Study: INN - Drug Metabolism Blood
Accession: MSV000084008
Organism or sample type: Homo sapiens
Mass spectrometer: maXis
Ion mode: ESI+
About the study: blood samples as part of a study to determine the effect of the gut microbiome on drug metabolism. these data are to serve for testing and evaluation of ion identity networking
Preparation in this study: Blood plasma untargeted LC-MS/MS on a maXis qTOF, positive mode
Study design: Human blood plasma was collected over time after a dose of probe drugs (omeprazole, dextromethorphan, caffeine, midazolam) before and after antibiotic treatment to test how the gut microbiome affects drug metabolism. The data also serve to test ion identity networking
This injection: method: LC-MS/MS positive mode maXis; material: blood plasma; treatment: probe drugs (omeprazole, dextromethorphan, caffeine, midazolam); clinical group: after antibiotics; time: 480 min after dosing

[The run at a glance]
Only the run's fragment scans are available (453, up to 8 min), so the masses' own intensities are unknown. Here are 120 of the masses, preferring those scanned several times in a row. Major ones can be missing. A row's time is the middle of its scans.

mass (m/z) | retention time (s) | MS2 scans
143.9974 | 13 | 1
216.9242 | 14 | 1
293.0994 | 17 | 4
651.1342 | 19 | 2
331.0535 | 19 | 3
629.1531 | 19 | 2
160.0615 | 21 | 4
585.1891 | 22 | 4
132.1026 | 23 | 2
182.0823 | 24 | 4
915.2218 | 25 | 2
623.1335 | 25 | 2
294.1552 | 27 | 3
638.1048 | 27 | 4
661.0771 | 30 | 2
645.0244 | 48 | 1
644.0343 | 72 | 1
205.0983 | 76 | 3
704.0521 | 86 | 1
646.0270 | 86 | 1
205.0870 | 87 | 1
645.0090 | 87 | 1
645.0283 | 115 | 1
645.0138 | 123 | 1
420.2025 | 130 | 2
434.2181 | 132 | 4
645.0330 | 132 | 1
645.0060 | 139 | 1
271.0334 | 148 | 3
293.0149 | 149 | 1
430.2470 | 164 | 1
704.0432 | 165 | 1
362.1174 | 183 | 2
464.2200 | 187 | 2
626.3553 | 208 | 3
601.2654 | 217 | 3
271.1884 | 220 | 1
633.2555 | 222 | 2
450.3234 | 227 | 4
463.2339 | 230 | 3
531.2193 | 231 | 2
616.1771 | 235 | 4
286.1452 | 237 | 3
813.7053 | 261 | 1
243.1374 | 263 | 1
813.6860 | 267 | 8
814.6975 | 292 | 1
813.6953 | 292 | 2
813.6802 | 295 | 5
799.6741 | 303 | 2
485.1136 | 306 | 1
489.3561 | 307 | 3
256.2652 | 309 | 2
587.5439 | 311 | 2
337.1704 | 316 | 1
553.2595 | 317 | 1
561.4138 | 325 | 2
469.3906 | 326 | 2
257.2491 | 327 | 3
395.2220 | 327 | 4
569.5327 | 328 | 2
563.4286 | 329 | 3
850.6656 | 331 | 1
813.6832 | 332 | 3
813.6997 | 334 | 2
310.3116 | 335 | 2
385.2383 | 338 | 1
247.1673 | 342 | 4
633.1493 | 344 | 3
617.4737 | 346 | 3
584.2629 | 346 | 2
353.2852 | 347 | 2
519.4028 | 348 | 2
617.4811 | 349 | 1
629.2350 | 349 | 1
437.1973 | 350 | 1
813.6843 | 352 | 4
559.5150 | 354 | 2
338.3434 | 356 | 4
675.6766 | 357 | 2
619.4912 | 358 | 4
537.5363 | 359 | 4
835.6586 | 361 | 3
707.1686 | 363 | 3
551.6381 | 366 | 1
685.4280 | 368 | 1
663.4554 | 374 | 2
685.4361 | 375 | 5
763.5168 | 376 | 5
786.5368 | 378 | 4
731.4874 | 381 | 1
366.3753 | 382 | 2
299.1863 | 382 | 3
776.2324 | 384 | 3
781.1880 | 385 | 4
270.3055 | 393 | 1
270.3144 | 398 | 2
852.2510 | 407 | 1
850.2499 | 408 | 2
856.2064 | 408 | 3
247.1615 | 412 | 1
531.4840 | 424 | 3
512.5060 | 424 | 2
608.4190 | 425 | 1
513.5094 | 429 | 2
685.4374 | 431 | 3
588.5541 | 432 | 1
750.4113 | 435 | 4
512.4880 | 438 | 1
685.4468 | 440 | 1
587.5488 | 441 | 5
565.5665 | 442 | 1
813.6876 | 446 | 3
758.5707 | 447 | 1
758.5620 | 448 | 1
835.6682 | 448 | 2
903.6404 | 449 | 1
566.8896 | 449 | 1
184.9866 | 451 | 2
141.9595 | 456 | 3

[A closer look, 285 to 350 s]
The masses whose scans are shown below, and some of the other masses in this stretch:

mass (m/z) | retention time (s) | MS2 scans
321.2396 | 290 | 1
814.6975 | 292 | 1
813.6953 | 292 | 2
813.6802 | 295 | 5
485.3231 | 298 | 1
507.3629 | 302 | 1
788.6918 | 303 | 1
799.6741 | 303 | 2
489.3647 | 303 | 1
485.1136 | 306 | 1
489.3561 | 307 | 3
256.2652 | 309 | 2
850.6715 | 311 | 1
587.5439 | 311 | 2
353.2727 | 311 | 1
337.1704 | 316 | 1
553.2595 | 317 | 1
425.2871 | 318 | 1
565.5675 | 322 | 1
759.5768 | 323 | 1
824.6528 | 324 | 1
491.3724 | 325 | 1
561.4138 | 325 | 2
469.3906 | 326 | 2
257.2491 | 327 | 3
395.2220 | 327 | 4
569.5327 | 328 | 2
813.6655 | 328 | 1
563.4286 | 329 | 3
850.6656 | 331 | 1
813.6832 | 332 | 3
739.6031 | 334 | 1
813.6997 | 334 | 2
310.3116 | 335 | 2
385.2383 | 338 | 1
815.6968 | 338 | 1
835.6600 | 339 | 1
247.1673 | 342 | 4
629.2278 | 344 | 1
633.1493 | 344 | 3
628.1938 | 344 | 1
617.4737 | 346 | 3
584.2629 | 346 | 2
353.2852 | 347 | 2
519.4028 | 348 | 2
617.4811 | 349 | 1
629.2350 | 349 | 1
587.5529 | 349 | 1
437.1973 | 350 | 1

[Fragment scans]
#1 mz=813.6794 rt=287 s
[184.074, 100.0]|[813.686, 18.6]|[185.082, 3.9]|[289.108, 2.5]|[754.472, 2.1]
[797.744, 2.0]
Likely the lipid SM 42:2;O2 (C47H93N2O6P, [M+H]+). Confidence 0.74.

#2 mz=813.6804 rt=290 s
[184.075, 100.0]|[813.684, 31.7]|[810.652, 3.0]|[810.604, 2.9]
Lipid: SM 42:2;O2 (C47H93N2O6P, [M+H]+). Only the total of carbons and double bonds is known.

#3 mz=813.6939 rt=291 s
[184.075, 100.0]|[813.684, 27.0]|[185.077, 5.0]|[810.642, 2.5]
[M+H]+ of SM 42:2;O2, C47H93N2O6P. Confidence 0.93.

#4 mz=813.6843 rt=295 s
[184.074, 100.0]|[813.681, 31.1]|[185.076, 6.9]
Level 3: SM 42:2;O2 | C47H93N2O6P | [M+H]+.

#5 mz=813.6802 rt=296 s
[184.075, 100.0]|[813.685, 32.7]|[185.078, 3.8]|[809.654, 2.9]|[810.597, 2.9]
sphingomyelin; SM 42:2;O2; C47H93N2O6P; [M+H]+.

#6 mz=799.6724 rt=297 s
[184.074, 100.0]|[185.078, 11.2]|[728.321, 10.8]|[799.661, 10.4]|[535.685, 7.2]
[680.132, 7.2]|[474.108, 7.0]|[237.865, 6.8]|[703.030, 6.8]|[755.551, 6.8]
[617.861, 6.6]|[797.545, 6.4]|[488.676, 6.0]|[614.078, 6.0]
SM 41:2;O2, C46H91N2O6P, [M+H]+; sphingomyelin by its class-specific fragments. Only the total of carbons and double bonds is known.

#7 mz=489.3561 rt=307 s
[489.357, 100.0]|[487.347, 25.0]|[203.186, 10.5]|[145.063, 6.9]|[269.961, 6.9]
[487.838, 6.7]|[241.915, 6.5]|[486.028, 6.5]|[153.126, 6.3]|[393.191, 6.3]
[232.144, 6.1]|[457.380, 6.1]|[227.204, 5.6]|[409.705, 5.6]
Ion formula C30H49O5+; adduct and structure open. This scan alone may not settle the call.

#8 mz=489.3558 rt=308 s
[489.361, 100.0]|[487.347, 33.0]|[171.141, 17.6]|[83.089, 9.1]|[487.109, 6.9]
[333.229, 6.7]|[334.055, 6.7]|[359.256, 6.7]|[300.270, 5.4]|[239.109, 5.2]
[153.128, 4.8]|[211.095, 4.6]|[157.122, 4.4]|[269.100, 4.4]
Ion formula C30H49O5+; adduct and structure open. This scan alone may not settle the call.

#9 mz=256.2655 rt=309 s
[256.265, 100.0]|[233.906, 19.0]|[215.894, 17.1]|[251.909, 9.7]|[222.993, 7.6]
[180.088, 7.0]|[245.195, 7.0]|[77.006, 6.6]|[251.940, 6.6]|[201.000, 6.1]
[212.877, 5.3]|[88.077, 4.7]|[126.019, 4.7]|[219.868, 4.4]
Tentative composition C16H34NO+. This scan alone may not settle the call.

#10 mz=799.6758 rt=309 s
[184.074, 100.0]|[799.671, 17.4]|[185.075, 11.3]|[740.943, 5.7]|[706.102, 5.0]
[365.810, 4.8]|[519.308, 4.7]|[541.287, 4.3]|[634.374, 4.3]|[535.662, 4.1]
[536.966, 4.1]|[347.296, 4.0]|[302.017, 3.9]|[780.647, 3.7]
Likely the lipid SM 41:2;O2 (C46H91N2O6P, [M+H]+). This scan alone may not settle the call. Confidence 0.90.

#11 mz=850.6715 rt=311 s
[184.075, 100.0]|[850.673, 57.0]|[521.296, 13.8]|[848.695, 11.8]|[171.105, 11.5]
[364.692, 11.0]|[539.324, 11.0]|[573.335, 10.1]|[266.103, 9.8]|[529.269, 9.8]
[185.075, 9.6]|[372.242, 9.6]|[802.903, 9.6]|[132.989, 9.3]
Lipid: PC O-42:5 (C50H92NO7P, [M+H]+).

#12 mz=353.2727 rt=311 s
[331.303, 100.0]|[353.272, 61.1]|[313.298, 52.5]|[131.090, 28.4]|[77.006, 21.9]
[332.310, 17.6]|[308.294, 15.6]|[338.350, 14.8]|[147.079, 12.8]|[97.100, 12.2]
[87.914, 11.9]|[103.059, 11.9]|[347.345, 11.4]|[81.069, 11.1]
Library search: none. No confident formula. By mass alone: 97.100 C7H13+.

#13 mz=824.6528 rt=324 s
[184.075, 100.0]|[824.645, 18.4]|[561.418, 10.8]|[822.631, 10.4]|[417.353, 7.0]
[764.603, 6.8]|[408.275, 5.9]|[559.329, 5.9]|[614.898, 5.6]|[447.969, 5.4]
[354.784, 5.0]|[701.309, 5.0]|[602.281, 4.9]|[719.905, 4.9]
ether phosphatidylcholine; PC O-40:4; C48H90NO7P; [M+H]+.
Peak formulas, by exact mass: 764.603 C45H83NO6P+; 824.645 C48H91NO7P+ precursor

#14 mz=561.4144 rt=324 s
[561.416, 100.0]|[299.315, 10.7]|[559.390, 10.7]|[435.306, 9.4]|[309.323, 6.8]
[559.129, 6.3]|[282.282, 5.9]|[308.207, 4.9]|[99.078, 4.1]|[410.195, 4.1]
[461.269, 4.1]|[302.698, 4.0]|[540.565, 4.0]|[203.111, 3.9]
Tentative composition C32H58NaO6+. This scan alone may not settle the call.

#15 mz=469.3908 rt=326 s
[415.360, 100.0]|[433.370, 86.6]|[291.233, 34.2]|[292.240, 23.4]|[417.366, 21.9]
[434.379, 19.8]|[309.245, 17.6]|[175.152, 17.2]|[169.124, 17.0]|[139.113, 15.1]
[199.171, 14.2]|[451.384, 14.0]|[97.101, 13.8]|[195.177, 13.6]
Tentative composition C28H53O5+. This scan alone may not settle the call. Confidence 0.75.
Peak formulas, by exact mass: 97.101 C7H13+; 139.113 C9H15O+; 169.124 C10H17O2+; 195.177 C13H23O+; 199.171 C12H23O2+; 309.245 C19H33O3+; 415.360 C28H47O2+; 433.370 C28H49O3+

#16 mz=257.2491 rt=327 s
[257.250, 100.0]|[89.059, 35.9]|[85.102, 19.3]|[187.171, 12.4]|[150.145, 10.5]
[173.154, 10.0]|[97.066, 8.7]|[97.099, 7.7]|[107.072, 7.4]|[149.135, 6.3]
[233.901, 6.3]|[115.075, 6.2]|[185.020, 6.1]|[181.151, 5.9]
Tentative composition C16H33O2+. Confidence 0.84. Class: Fatty Acyls.
Peak formulas, by exact mass: 85.102 C6H13+; 97.066 C6H9O+; 115.075 C6H11O2+; 173.154 C10H21O2+; 187.171 C11H23O2+; 257.250 C16H33O2+ precursor

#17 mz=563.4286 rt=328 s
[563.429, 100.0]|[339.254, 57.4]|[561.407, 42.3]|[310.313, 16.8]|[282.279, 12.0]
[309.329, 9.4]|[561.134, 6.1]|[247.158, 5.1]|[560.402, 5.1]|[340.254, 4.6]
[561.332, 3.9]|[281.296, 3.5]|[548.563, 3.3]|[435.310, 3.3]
Tentative composition C32H60NaO6+. This scan alone may not settle the call.

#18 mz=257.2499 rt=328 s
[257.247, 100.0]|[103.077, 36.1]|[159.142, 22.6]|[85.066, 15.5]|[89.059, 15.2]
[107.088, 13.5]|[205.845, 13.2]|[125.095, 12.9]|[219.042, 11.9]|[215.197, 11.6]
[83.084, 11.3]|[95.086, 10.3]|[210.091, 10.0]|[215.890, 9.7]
Ion formula C16H33O2+; adduct and structure open. This scan alone may not settle the call.

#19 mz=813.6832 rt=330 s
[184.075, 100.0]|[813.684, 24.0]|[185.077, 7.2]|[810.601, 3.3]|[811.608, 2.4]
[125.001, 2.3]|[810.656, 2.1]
Fragments are those of a sphingomyelin. Mass fits SM 42:2;O2, C47H93N2O6P, as [M+H]+. Sum composition; the individual chains are not resolved.

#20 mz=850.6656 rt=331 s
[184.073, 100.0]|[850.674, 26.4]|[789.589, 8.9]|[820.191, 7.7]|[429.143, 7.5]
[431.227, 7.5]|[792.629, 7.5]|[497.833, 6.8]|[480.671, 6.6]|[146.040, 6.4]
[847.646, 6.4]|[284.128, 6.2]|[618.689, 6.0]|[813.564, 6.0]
Lipid: PC O-42:5 (C50H92NO7P, [M+H]+). Only the total of carbons and double bonds is known.
Peak formulas, by exact mass: 184.073 C5H15NO4P+; 618.689 C43H88N+; 792.629 C47H87NO6P+; 850.674 C50H93NO7P+ precursor

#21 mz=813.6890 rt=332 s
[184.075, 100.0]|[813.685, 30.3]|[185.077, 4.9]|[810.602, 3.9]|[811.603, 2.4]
Level 3: SM 42:2;O2 | C47H93N2O6P | [M+H]+.

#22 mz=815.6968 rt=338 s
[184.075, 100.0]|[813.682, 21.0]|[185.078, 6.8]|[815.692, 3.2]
Likely formula C47H95N2O6P ([M+H]+, ion C47H96N2O6P+). Confidence 0.91. Class: Sphingolipids.

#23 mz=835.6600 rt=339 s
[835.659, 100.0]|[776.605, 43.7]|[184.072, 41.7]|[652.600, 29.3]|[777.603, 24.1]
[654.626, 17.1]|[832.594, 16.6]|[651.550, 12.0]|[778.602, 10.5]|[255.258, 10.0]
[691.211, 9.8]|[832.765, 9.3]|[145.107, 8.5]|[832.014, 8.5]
Ion formula C47H93N2NaO6P+; adduct and structure open. Confidence 0.96. Class: Sphingolipids. Another ion of the same compound would help confirm this.
Peak formulas, by exact mass: 778.602 C44H86NNaO6P+; 835.659 C47H93N2NaO6P+ precursor

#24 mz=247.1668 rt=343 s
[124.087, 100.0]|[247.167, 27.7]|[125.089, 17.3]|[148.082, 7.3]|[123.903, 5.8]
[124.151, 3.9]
Tentative composition C16H23O2+. This scan alone may not settle the call. Confidence 0.87.

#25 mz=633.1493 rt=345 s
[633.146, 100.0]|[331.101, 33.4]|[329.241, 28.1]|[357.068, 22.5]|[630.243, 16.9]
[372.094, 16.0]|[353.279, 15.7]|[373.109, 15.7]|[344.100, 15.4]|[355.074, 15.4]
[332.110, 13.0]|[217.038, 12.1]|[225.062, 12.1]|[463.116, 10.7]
Tentative composition C27H30NaO16+. Another ion of the same compound would help confirm this. Confidence 0.64.
Peak formulas, by exact mass: 225.062 C7H13O8+; 463.116 C20H24NaO11+; 633.146 C27H30NaO16+ precursor

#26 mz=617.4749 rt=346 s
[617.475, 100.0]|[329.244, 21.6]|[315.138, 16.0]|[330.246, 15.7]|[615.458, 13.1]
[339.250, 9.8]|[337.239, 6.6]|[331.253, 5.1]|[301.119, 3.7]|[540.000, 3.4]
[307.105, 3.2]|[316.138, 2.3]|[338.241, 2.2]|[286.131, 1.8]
Tentative composition C36H66NaO6+. This scan alone may not settle the call.

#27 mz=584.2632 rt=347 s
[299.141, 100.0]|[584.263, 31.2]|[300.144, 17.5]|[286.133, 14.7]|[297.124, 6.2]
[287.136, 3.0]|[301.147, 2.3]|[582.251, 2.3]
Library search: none. Tentative formulas, best first: C35H38NO7+ 0.11.

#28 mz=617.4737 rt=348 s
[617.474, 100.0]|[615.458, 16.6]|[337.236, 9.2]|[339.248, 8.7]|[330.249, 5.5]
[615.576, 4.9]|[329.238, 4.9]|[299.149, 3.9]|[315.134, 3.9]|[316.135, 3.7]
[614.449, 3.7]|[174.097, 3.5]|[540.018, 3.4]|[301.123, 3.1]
Tentative composition C36H66NaO6+. This scan alone may not settle the call.

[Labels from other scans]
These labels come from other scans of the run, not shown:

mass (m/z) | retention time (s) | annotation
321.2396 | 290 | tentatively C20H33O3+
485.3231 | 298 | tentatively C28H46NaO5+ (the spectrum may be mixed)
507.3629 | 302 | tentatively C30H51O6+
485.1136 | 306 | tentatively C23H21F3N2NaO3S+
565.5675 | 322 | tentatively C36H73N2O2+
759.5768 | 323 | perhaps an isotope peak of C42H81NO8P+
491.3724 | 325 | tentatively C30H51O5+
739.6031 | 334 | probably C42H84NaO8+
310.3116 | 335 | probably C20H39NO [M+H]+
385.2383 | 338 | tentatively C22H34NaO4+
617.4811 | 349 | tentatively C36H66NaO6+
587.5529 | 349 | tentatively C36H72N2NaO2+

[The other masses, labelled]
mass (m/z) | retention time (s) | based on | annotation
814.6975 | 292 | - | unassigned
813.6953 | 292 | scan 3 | SM 42:2;O2, C47H93N2O6P [M+H]+
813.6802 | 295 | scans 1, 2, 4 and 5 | likely SM 42:2;O2, C47H93N2O6P [M+H]+
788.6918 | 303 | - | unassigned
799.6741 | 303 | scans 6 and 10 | SM 41:2;O2, C46H91N2O6P [M+H]+
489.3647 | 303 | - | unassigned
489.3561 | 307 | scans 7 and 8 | probably C30H49O5+
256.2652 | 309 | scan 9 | tentatively C16H34NO+
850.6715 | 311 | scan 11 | PC O-42:5, C50H92NO7P [M+H]+
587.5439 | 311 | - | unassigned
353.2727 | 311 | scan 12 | unassigned
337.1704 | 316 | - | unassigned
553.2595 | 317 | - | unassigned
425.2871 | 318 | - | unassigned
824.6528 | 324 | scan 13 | PC O-40:4, C48H90NO7P [M+H]+
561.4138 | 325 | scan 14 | tentatively C32H58NaO6+
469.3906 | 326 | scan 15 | tentatively C28H53O5+
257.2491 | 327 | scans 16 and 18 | tentatively C16H33O2+
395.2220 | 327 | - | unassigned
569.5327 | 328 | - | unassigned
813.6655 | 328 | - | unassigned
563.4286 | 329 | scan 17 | tentatively C32H60NaO6+
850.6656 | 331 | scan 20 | PC O-42:5, C50H92NO7P [M+H]+
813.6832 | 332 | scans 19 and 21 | SM 42:2;O2, C47H93N2O6P [M+H]+
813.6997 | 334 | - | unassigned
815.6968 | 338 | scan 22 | probably C47H95N2O6P [M+H]+
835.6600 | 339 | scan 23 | probably C47H93N2NaO6P+
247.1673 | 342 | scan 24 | tentatively C16H23O2+
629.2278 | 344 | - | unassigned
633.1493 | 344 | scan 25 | tentatively C27H30NaO16+
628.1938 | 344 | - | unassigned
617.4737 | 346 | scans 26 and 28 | tentatively C36H66NaO6+
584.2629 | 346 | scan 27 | unassigned
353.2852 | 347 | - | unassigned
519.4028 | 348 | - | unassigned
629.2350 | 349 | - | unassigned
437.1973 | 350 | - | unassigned